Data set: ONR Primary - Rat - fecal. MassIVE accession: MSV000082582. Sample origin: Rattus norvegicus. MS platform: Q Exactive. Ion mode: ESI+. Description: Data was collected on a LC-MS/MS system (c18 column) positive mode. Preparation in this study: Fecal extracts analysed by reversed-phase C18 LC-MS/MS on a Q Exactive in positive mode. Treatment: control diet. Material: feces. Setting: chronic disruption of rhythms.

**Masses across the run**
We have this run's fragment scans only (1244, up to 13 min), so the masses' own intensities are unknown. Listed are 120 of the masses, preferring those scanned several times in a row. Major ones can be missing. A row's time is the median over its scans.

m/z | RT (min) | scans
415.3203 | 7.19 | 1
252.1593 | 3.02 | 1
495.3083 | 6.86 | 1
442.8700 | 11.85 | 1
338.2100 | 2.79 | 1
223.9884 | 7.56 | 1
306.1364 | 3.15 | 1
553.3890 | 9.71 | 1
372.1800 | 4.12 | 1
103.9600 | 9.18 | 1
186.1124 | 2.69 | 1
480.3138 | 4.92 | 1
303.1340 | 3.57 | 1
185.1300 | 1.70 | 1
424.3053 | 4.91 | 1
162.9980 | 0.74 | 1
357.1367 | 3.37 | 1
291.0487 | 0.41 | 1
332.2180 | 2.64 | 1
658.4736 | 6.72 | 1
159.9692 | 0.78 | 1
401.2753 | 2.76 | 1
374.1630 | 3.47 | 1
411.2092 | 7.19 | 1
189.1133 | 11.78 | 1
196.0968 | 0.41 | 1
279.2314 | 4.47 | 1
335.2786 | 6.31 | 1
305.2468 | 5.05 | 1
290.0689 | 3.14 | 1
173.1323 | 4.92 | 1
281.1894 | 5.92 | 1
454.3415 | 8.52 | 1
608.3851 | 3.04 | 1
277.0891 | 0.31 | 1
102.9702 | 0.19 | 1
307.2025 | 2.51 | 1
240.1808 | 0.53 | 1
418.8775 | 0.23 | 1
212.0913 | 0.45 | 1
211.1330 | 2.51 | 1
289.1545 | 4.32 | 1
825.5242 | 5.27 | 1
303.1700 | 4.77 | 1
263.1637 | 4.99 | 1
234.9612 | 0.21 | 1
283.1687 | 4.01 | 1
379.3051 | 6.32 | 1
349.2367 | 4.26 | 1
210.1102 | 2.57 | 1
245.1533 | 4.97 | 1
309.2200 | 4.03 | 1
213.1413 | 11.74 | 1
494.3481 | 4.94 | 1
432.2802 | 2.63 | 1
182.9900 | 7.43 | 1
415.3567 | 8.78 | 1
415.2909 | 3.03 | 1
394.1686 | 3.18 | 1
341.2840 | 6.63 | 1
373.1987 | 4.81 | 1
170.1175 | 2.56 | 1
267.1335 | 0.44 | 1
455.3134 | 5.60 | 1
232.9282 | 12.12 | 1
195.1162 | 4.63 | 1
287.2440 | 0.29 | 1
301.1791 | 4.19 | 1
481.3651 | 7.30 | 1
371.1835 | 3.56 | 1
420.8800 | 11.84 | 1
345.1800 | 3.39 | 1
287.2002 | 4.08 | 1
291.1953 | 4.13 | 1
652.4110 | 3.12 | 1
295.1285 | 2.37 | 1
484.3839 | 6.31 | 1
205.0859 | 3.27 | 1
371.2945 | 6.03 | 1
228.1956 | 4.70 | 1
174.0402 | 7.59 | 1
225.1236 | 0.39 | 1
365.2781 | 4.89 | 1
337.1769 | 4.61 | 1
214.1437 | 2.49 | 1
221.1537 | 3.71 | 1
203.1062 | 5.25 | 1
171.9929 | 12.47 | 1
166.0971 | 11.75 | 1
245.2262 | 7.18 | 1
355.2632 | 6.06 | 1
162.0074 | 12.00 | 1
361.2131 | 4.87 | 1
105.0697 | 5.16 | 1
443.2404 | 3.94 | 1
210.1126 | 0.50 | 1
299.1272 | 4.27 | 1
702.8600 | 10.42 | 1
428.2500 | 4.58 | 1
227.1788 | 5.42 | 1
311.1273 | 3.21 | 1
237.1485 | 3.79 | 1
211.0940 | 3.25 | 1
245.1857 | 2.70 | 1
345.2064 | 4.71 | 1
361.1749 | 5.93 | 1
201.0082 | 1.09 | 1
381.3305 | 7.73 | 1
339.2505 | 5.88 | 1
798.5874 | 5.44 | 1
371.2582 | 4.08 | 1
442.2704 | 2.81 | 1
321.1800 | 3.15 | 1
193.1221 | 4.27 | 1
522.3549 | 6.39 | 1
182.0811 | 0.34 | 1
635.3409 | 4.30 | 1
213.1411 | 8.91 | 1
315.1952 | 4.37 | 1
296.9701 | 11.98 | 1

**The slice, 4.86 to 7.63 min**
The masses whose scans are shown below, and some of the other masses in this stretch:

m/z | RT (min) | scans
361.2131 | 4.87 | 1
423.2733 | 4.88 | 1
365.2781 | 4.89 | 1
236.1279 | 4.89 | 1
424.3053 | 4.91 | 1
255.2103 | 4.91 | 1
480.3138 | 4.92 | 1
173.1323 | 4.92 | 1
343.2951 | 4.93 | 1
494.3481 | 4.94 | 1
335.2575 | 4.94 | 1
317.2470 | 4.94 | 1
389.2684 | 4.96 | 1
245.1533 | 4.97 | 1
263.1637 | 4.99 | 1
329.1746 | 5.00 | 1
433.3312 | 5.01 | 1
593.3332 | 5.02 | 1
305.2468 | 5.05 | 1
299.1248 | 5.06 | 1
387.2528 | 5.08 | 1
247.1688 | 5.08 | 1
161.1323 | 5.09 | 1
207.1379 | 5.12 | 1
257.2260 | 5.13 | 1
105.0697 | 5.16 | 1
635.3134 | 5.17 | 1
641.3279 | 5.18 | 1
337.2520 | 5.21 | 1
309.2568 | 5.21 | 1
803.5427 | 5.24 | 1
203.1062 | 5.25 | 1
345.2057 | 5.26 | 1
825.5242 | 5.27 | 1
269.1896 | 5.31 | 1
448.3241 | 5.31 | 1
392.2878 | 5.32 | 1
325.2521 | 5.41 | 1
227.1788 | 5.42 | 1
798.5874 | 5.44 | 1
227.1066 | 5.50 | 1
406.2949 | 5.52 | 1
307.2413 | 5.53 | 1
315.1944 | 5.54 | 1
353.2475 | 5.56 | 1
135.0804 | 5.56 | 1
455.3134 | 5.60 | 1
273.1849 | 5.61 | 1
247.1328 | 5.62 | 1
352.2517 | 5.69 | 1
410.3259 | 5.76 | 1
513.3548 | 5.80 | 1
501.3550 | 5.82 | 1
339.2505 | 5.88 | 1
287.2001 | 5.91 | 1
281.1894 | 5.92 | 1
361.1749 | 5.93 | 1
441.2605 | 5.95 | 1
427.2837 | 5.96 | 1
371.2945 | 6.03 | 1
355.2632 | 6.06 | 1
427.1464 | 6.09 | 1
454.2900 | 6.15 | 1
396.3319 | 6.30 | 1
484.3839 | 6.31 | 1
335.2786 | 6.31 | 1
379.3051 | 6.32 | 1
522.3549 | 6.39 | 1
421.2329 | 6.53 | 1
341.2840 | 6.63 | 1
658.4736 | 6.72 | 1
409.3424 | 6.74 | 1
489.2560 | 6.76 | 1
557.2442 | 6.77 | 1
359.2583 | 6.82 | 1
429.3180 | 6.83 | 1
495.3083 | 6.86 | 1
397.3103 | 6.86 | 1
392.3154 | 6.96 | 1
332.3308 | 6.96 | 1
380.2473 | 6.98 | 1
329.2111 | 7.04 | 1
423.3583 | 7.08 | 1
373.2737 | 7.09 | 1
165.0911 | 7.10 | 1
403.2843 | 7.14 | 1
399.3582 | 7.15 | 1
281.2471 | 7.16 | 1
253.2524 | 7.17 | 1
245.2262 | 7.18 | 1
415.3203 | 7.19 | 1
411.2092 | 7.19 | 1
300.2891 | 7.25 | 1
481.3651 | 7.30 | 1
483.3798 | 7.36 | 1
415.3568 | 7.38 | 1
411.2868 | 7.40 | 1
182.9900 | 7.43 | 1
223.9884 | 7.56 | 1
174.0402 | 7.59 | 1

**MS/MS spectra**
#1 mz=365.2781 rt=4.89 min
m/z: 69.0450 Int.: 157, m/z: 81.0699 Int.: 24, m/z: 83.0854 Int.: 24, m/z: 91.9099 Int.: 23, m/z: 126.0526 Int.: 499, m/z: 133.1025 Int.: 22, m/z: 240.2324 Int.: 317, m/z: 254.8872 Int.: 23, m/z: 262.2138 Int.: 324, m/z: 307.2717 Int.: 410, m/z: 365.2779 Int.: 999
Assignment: Lauramidopropyl betaine, CCCCCCCCCCCC(=O)NCCC[N+](C)(C)CC(=O)[O-] or a close isomer (C19H38N2O3, [M+Na]+). Class: Carboxylic acids and derivatives.

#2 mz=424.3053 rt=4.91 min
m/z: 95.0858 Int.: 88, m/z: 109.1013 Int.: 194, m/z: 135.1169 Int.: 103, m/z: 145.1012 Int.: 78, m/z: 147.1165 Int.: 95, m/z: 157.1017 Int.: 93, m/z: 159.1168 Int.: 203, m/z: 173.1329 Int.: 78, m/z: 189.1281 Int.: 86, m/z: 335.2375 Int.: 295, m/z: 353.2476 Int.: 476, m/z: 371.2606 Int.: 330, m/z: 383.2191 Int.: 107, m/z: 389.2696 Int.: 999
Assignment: Precursor loses H2O + NH3 to 389.2696. Likely CC(CCC(=O)O)C1CCC2C3C(=O)C(O)C4CC(O)CCC4(C)C3CCC12C or a close isomer (C24H38O5, [M+NH4]+). Class: Steroids and steroid derivatives.
Possible structures for C24H38O5 [M+NH4]+ (probability): CC(CCC(=O)O)C1CCC2C3C(=O)C(O)C4CC(O)CCC4(C)C3CCC12C 11%; other 89%

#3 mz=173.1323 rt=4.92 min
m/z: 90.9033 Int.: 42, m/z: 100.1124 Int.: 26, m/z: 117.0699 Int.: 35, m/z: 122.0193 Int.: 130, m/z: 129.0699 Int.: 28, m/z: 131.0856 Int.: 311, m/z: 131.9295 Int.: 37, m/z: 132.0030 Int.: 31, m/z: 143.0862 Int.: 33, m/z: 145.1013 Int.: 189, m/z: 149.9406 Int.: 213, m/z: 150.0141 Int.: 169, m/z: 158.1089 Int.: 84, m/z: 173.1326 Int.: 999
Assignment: Peaks explained: 145.1013 C11H13+, 143.0862 C11H11+, 131.0856 C10H11+, 129.0699 C10H9+, 117.0699 C9H9+. Ion formula C13H17+; adduct and structure open. May be an in-source fragment.

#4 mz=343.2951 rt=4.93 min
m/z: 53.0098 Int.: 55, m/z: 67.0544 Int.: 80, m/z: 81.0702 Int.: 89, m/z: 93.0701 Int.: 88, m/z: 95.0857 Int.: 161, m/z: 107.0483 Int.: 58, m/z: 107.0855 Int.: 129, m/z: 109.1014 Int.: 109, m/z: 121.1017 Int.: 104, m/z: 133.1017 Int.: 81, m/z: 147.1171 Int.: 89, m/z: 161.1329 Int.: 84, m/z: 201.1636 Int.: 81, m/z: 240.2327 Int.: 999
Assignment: Appears at about the same time as scan 1, and the two masses fit one molecule, C19H38N2O3, as [M+Na]+ there and [M+H]+ here. So this ion is probably C19H39N2O3+.

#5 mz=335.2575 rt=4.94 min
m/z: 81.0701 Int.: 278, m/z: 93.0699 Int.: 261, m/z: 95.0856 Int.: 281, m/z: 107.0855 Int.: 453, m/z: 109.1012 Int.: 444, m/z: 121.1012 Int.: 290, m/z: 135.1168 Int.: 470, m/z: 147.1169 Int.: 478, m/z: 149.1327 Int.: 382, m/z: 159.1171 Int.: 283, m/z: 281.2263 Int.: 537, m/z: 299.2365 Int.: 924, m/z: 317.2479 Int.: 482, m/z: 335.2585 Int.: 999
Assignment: Fragments: 299.2365 C21H31O+, 281.2263 C21H29+. [M+H]+ of C21H34O3. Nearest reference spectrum 11-Keto-pregnanediol, CC(O)C1CCC2C3CCC4CC(O)CCC4(C)C3C(=O)CC12C; the fit is partial, so an isomer is as likely.

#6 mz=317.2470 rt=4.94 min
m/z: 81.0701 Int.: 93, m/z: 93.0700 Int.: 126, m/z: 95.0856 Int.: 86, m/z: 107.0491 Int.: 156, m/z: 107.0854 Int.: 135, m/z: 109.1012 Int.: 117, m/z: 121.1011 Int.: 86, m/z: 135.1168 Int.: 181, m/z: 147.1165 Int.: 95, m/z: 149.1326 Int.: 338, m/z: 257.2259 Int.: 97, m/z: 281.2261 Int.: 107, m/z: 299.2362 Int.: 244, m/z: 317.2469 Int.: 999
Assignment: Appears at about the same time as scan 5, and the two masses fit one molecule, C21H34O3, as [M+H]+ there and [M+H-H2O]+ here. So this ion is probably C21H33O2+.

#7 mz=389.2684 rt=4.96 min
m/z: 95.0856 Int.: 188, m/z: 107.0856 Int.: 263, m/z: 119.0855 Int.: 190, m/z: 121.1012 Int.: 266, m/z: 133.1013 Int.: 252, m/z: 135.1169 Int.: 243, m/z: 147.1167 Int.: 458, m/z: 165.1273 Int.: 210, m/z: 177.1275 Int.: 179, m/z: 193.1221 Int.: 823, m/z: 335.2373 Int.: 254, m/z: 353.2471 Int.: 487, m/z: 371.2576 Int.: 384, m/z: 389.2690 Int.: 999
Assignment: Appears at about the same time as scan 2, and the two masses fit one molecule, C24H38O5, as [M+NH4]+ there and [M+H-H2O]+ here. The ion is then C24H37O4+.

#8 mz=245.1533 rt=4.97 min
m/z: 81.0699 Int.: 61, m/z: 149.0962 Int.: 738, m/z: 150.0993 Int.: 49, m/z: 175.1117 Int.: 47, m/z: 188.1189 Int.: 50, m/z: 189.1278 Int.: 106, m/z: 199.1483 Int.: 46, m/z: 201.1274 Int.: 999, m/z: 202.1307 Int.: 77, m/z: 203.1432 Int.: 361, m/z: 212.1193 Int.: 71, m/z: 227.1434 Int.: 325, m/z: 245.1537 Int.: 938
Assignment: Ion formula C16H21O2+; adduct and structure open.

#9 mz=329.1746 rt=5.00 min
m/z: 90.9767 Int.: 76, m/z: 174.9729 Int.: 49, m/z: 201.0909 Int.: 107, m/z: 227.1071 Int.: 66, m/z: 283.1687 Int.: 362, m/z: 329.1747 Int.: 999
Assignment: Ion formula C20H25O4+; adduct and structure open.
Possible structures for C20H24O4 [M+H]+ (probability): CC1OC(=O)c2cc3c(cc21)CCC1C(C)(C(=O)O)CCCC31C 12%; COc1ccc(C2=CCCC(C)C=CC(C(=O)O)=CC2)c(OC)c1 7%; other 81%

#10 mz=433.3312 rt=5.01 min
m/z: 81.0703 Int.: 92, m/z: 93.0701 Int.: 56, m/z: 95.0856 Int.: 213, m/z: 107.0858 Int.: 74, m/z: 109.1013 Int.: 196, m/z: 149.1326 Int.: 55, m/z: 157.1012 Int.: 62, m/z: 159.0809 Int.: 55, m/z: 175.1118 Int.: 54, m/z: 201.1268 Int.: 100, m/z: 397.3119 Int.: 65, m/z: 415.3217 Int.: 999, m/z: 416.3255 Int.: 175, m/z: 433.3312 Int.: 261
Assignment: Fragments: 415.3217 C27H43O3+, 109.1013 C8H13+, 95.0856 C7H11+. Ion formula C27H45O4+; adduct and structure open.

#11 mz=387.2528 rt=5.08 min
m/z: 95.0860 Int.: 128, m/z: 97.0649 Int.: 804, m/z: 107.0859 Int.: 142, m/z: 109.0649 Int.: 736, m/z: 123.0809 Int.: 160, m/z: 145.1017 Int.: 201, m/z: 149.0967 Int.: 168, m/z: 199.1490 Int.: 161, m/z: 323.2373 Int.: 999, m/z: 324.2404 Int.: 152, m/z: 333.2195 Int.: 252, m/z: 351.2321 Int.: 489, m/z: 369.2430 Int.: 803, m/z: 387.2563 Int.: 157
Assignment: Likely formula C24H34O4 ([M+H]+, ion C24H35O4+).
Possible structures for C24H34O4 [M+H]+ (probability): 3,12-Dioxochol-4-en-24-oic Acid, CC(CCC(=O)O)C1CCC2C3CCC4=CC(=O)CCC4(C)C3CC(=O)C12C 39%; other 61%

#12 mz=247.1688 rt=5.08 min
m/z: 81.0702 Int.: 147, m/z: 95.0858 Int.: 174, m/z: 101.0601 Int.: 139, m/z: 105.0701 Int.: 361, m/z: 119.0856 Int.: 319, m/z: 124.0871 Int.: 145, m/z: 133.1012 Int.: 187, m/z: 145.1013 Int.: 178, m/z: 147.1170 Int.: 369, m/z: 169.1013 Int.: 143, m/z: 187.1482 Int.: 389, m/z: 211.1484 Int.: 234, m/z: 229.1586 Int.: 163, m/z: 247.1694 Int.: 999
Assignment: Ion formula C16H23O2+; adduct and structure open.

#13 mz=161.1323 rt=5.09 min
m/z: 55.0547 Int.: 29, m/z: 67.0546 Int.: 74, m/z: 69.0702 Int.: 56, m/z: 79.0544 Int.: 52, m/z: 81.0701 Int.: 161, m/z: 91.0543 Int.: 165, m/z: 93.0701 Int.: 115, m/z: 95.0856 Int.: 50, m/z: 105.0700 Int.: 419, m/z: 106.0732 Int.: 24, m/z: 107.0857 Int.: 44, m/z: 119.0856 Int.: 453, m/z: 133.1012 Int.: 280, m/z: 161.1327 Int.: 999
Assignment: Ion formula C12H17+; adduct and structure open.

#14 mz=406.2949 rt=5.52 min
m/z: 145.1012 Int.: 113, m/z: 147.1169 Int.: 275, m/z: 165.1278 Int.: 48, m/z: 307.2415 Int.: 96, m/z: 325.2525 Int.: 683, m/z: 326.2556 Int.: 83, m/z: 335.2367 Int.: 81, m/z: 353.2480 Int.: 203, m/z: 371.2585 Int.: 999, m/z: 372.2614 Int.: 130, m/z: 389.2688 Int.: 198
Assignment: Fragments: 389.2688 C24H37O4+, 371.2585 C24H35O3+, 353.2480 C24H33O2+, 325.2525 C23H33O+, 147.1169 C11H15+, 145.1012 C11H13+. Ion formula C24H40NO4+; adduct and structure open.

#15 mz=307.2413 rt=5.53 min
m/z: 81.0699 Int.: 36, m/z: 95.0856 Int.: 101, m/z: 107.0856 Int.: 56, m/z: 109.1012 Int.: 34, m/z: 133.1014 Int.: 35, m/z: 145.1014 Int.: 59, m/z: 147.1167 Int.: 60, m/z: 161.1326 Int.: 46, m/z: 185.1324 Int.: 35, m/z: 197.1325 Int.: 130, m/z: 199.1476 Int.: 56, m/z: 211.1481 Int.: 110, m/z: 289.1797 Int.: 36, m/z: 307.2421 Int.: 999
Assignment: Ion formula C23H31+; adduct and structure open. May be an in-source fragment.

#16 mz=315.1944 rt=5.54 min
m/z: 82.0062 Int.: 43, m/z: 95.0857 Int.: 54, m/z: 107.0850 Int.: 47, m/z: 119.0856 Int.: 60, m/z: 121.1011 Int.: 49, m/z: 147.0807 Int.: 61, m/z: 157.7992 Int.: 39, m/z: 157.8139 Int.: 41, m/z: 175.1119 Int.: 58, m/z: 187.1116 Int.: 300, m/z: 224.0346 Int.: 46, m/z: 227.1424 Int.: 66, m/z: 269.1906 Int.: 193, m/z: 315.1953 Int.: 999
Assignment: Assigned ions: 269.1906 C19H25O+, 187.1116 C13H15O+. Ion formula C20H27O3+; adduct and structure open.
Possible structures for C20H26O3 [M+H]+ (probability): CC(C)c1ccc2c(c1)C(=O)CC1C(C)(C(=O)O)CCCC21C 27%; 12-Oxograndiflorenic acid, C=C1CC23CCC4C(C)(C(=O)O)CCCC4(C)C2=CC(=O)C1C3 14%; CC(C)c1ccc2c(c1)C(=O)CC1C(C)(OC=O)CCCC21C 9%; other 50%

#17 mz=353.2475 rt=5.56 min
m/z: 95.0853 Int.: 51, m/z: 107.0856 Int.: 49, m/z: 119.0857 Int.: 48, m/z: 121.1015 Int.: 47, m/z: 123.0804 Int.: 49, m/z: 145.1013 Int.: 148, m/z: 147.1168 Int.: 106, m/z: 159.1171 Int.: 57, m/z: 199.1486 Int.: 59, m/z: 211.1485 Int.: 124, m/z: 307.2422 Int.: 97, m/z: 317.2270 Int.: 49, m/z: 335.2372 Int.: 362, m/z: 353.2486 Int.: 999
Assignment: Ion formula C24H33O2+; adduct and structure open. May be an in-source fragment.

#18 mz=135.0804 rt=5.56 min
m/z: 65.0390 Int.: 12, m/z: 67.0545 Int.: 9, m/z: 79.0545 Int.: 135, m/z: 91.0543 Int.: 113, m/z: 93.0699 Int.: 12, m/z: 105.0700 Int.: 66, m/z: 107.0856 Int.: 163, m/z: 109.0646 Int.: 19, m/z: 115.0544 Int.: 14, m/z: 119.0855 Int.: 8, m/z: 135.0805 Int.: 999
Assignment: Ion formula C9H11O+; adduct and structure open.

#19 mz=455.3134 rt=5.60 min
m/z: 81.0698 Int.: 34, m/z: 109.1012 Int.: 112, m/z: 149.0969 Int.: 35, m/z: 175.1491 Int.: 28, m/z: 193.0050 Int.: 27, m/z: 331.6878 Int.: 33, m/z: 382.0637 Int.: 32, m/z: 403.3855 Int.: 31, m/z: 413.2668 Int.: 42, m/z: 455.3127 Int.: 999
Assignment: Ion formula C27H44NaO4+; adduct and structure open. Another ion of the same compound would help confirm this.

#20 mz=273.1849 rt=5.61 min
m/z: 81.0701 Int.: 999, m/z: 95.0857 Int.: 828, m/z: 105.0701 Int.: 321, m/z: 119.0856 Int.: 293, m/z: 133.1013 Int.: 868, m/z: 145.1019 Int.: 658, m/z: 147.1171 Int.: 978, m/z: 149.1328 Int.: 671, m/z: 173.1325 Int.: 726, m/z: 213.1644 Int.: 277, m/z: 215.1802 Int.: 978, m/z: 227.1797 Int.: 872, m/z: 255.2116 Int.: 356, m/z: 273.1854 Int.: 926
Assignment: Ion formula C18H25O2+; adduct and structure open.
Possible structures for C18H24O2 [M+H]+ (probability): C=C1CCC2C(=CCCC)C(=O)OC2C2C(=C)CCC12 8%; C=C1CCCC2(C)CC3OC(=O)C4(CC45CC5)C3CC12 7%; C=C1CC23CC1CCC2C12CCCC(C)(C(=O)O1)C2C3 (in silico) 4%; other 81%

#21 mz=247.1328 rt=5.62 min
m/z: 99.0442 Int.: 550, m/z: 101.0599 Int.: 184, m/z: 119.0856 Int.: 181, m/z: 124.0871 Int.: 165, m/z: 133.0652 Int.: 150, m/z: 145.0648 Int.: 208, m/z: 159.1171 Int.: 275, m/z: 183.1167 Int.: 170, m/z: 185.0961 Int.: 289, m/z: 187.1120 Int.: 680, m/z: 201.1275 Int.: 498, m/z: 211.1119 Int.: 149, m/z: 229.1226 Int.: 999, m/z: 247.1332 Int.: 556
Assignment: Ion formula C15H19O3+; adduct and structure open.

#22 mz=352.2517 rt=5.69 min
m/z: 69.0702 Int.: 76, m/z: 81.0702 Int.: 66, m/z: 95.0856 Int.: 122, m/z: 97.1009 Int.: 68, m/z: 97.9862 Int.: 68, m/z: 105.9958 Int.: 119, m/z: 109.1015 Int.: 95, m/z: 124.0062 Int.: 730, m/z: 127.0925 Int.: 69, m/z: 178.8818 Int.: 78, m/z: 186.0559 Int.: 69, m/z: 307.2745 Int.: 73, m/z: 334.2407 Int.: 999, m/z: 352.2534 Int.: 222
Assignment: Likely formula C17H37NO4S ([M+H]+, ion C17H38NO4S+).

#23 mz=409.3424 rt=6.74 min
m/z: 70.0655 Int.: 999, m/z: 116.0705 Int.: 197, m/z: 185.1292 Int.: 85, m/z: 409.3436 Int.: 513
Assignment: Assigned ions: 116.0705 C5H10NO2+, 70.0655 C4H8N+. Tentative composition C24H45N2O3+.

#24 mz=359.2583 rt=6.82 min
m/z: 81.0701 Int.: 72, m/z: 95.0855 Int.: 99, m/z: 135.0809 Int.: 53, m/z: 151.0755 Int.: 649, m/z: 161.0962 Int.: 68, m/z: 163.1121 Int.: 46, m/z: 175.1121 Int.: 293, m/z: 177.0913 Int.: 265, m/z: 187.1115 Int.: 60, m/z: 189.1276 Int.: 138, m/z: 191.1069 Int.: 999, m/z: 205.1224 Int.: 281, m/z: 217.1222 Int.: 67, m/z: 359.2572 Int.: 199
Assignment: Ion formula C23H35O3+; adduct and structure open.

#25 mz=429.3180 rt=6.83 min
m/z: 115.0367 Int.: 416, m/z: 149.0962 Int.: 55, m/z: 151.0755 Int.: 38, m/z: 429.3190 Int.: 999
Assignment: Fragment formulas: 149.0962 C10H13O+, 115.0367 C3H8NaO3+. Likely formula C22H46O6 ([M+Na]+, ion C22H46NaO6+).

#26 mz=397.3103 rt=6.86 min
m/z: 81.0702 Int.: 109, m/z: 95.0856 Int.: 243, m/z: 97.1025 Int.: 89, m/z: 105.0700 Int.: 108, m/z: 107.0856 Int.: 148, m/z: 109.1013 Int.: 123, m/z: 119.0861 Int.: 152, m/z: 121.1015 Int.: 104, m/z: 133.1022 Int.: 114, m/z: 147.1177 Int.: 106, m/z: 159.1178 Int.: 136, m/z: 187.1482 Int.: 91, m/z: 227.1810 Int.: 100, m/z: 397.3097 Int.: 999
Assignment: Peaks explained: 159.1178 C12H15+, 133.1022 C10H13+, 119.0861 C9H11+, 109.1013 C8H13+, 107.0856 C8H11+, 95.0856 C7H11+. Ion formula C27H41O2+; adduct and structure open.
Possible structures (probability): Calcitetrol, C=C1C(=CC=C2CCCC3(C)C2CCC3C(C)CCC(O)C(C)(C)O)CC(O)CC1O as [M+H-2H2O]+ 9%; C=C1C(=CC=C2CCCC3(C)C2CCC3C(C)CC#CC(C)(C)O)CCCC1O as [M+H]+ 4%; CC(=O)C12C3CCCCC3C1CC1C3CCC4CC(=O)CCC4(C)C3CCC12C as [M+H]+ 4%; other 83%

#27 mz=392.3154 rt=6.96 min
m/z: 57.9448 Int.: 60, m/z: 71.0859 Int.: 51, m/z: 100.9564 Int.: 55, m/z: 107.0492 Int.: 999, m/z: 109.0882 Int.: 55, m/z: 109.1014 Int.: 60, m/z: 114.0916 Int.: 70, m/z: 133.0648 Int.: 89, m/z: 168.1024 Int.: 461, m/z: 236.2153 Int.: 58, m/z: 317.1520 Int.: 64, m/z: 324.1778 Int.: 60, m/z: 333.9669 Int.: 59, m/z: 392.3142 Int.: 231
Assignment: Likely formula C24H41NO3 ([M+H]+, ion C24H42NO3+).
Possible structures for C24H41NO3 [M+H]+ (probability): CCCCCCCCCCCCCCC(=O)NC(CO)Cc1ccc(O)cc1 (in silico) 16%; other 84%

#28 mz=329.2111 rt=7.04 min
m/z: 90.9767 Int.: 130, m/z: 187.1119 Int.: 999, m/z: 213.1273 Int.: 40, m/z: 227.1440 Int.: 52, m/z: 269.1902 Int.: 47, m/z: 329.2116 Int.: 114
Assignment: Assigned ions: 227.1440 C16H19O+, 187.1119 C13H15O+. Ion formula C21H29O3+; adduct and structure open.

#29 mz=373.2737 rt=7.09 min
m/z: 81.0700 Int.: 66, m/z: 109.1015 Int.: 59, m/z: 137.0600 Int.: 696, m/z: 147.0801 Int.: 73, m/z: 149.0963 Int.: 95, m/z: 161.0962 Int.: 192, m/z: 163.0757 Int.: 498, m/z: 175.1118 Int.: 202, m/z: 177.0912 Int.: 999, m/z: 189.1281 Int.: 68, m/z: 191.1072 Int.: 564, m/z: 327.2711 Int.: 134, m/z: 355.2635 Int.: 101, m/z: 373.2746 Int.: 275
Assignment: Ion formula C24H37O3+; adduct and structure open.

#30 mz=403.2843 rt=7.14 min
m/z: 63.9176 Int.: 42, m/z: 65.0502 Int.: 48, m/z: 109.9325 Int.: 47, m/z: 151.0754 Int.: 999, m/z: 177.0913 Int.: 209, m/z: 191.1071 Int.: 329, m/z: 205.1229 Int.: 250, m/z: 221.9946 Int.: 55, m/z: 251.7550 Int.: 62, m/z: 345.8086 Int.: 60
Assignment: Ion formula C25H39O4+; adduct and structure open.

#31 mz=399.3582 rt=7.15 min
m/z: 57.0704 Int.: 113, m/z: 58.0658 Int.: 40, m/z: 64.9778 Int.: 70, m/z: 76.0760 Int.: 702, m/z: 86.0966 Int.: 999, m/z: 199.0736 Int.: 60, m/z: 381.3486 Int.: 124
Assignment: Likely formula C23H46N2O3 ([M+H]+, ion C23H47N2O3+).

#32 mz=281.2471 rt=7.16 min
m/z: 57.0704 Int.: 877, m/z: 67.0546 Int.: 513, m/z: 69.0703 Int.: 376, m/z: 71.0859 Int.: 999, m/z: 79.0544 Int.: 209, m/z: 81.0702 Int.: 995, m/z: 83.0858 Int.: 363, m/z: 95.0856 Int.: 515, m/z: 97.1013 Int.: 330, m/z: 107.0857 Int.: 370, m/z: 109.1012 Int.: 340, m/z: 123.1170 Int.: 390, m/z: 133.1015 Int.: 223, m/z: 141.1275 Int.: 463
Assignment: Ion formula C18H33O2+; adduct and structure open.

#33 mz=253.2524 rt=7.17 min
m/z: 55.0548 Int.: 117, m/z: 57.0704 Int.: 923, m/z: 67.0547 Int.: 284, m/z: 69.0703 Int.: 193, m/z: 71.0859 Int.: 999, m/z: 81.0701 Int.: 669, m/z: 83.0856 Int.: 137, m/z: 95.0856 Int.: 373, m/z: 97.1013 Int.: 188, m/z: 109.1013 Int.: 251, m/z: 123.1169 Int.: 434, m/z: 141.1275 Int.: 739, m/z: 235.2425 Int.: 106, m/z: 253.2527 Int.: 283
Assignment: Fragment formulas: 71.0859 C5H11+, 57.0704 C4H9+. Ion formula C17H33O+; adduct and structure open.

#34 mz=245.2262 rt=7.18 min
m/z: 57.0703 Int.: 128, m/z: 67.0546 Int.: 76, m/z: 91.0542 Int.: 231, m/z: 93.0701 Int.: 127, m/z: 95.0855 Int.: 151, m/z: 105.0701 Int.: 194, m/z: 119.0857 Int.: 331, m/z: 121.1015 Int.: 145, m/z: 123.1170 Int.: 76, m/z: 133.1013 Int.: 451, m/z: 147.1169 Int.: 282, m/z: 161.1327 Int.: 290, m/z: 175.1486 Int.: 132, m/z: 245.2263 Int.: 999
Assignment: Ion formula C18H29+; adduct and structure open.

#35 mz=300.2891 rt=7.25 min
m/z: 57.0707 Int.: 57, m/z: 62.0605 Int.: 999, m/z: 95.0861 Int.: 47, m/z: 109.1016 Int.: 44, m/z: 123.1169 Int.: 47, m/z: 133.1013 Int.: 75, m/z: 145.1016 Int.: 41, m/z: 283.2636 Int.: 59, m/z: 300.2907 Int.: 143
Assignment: Neutral formula C18H37NO2 ([M+H]+); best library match Palmitoylethanolamide, SMILES CCCCCCCCCCCCCCCC(=O)NCCO. Branching and double-bond position are not determined by this spectrum.

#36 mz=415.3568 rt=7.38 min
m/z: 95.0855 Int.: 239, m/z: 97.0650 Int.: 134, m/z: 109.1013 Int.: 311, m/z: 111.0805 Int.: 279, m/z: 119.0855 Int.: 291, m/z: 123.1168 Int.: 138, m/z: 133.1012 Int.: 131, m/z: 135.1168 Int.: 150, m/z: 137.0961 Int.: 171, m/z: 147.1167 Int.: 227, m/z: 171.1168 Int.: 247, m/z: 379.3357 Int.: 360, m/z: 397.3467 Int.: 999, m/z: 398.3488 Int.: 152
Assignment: Assigned product ions: 397.3467 C28H45O+, 379.3357 C28H43+, 109.1013 C8H13+. Likely formula C28H46O2 ([M+H]+, ion C28H47O2+).

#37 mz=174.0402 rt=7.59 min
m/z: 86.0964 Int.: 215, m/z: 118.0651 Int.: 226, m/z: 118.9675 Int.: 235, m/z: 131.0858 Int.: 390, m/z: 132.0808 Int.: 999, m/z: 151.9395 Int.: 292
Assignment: Formula: undetermined. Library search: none.

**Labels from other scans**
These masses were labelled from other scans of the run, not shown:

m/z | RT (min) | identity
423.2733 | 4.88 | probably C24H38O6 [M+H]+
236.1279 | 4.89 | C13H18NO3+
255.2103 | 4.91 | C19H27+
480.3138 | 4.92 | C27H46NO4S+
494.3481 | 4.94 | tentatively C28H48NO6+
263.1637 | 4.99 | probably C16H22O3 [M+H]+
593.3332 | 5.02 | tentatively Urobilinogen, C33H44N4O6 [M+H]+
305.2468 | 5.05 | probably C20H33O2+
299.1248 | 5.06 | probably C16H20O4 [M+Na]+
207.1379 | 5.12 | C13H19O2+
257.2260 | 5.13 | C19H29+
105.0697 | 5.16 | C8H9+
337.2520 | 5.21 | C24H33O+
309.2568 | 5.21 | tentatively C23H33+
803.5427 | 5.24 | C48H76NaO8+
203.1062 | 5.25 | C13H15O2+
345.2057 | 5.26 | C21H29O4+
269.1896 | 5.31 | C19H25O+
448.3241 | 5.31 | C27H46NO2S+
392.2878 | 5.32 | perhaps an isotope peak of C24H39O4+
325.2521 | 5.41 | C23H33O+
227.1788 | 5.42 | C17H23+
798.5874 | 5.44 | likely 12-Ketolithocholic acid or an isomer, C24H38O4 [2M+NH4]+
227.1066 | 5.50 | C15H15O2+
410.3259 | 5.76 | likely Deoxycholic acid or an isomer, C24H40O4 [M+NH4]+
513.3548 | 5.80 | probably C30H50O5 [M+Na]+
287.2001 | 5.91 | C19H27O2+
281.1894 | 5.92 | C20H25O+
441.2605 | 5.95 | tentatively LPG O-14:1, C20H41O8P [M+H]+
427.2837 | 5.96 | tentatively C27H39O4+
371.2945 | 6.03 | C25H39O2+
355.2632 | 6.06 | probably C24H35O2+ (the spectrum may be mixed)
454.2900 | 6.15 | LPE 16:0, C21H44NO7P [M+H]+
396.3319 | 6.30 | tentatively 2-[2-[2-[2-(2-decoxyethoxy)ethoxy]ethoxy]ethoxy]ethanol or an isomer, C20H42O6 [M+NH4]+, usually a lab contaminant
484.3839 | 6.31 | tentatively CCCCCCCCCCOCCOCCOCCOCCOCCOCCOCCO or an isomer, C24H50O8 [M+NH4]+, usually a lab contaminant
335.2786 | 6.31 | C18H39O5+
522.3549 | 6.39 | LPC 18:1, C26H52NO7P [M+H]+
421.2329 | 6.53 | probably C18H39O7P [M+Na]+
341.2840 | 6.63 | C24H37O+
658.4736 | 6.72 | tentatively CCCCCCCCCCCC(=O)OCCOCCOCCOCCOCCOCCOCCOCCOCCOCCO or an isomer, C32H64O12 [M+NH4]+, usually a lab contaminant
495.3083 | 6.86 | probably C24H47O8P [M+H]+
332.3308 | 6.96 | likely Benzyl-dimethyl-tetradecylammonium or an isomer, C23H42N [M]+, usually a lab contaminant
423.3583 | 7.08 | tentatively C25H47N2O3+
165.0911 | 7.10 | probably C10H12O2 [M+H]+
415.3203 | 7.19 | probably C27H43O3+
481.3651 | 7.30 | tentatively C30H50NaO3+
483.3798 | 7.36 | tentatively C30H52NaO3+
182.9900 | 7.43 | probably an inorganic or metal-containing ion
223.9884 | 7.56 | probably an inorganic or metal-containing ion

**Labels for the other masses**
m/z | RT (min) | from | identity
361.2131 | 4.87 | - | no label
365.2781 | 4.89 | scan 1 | Lauramidopropyl betaine or an isomer, C19H38N2O3 [M+Na]+, usually a lab contaminant
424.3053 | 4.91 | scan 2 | likely CC(CCC(=O)O)C1CCC2C3C(=O)C(O)C4CC(O)CCC4(C)C3CCC12C or an isomer, C24H38O5 [M+NH4]+
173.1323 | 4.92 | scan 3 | C13H17+
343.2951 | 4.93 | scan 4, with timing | probably [M+H]+ of the molecule that gives 365.2781 (Lauramidopropyl betaine or an isomer), usually a lab contaminant
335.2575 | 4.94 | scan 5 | tentatively 11-Keto-pregnanediol or an isomer, C21H34O3 [M+H]+
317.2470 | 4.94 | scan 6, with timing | probably [M+H-H2O]+ of the molecule that gives 335.2575 (tentatively 11-Keto-pregnanediol or an isomer)
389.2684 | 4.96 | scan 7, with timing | probably [M+H-H2O]+ of the molecule that gives 424.3053 (C24H38O5)
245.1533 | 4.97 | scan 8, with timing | probably [M+H-H2O]+ of the molecule that gives 263.1637 (C16H22O3)
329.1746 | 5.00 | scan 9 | C20H25O4+
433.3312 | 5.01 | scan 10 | C27H45O4+
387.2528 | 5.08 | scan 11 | probably C24H34O4 [M+H]+
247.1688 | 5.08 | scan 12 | C16H23O2+
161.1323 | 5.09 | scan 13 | C12H17+
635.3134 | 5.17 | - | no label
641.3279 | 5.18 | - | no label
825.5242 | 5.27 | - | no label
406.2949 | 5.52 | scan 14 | C24H40NO4+
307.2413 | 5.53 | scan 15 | probably C23H31+
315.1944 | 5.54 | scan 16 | C20H27O3+
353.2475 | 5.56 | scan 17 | C24H33O2+
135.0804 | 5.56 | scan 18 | C9H11O+
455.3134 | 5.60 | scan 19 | probably C27H44NaO4+
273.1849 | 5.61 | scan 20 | C18H25O2+
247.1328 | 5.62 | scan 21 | C15H19O3+
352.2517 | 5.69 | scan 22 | probably C17H37NO4S [M+H]+
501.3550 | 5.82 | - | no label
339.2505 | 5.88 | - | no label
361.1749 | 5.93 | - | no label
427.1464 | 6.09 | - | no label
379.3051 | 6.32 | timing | probably [M+H]+ of the molecule that gives 396.3319 (C20H42O6), usually a lab contaminant
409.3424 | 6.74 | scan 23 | tentatively C24H45N2O3+
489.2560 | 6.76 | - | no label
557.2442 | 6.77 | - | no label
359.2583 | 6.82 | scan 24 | C23H35O3+
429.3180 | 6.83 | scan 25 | probably C22H46O6 [M+Na]+
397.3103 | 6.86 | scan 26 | C27H41O2+
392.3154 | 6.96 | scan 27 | probably C24H41NO3 [M+H]+
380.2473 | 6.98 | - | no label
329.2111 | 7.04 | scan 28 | C21H29O3+
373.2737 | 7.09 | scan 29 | C24H37O3+
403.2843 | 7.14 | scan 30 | C25H39O4+
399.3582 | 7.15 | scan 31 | probably C23H46N2O3 [M+H]+
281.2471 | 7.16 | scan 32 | C18H33O2+
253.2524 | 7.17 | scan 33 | C17H33O+
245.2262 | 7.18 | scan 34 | C18H29+
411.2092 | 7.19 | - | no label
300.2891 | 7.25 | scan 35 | putatively Palmitoylethanolamide or an isomer, C18H37NO2 [M+H]+
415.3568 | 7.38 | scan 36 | probably C28H46O2 [M+H]+
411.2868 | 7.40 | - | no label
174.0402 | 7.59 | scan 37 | no label

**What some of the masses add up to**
- At 4.89 min, 2 masses probably come from one molecule, Lauramidopropyl betaine or an isomer (C19H38N2O3), usually a lab contaminant: 365.2781 [M+Na]+ and 343.2951 [M+H]+.
- At 4.91 min, 2 masses probably come from one molecule, likely CC(CCC(=O)O)C1CCC2C3C(=O)C(O)C4CC(O)CCC4(C)C3CCC12C or an isomer (C24H38O5): 424.3053 [M+NH4]+ and 389.2684 [M+H-H2O]+.
- At 4.94 min, 2 masses probably come from one molecule, tentatively 11-Keto-pregnanediol or an isomer (C21H34O3): 335.2575 [M+H]+ and 317.2470 [M+H-H2O]+.
- At 4.99 min, 2 masses probably come from one molecule, C16H22O3: 263.1637 [M+H]+ and 245.1533 [M+H-H2O]+.
- At 6.30 min, 2 masses probably come from one molecule, tentatively 2-[2-[2-[2-(2-decoxyethoxy)ethoxy]ethoxy]ethoxy]ethanol or an isomer (C20H42O6), usually a lab contaminant: 396.3319 [M+NH4]+ and 379.3051 [M+H]+.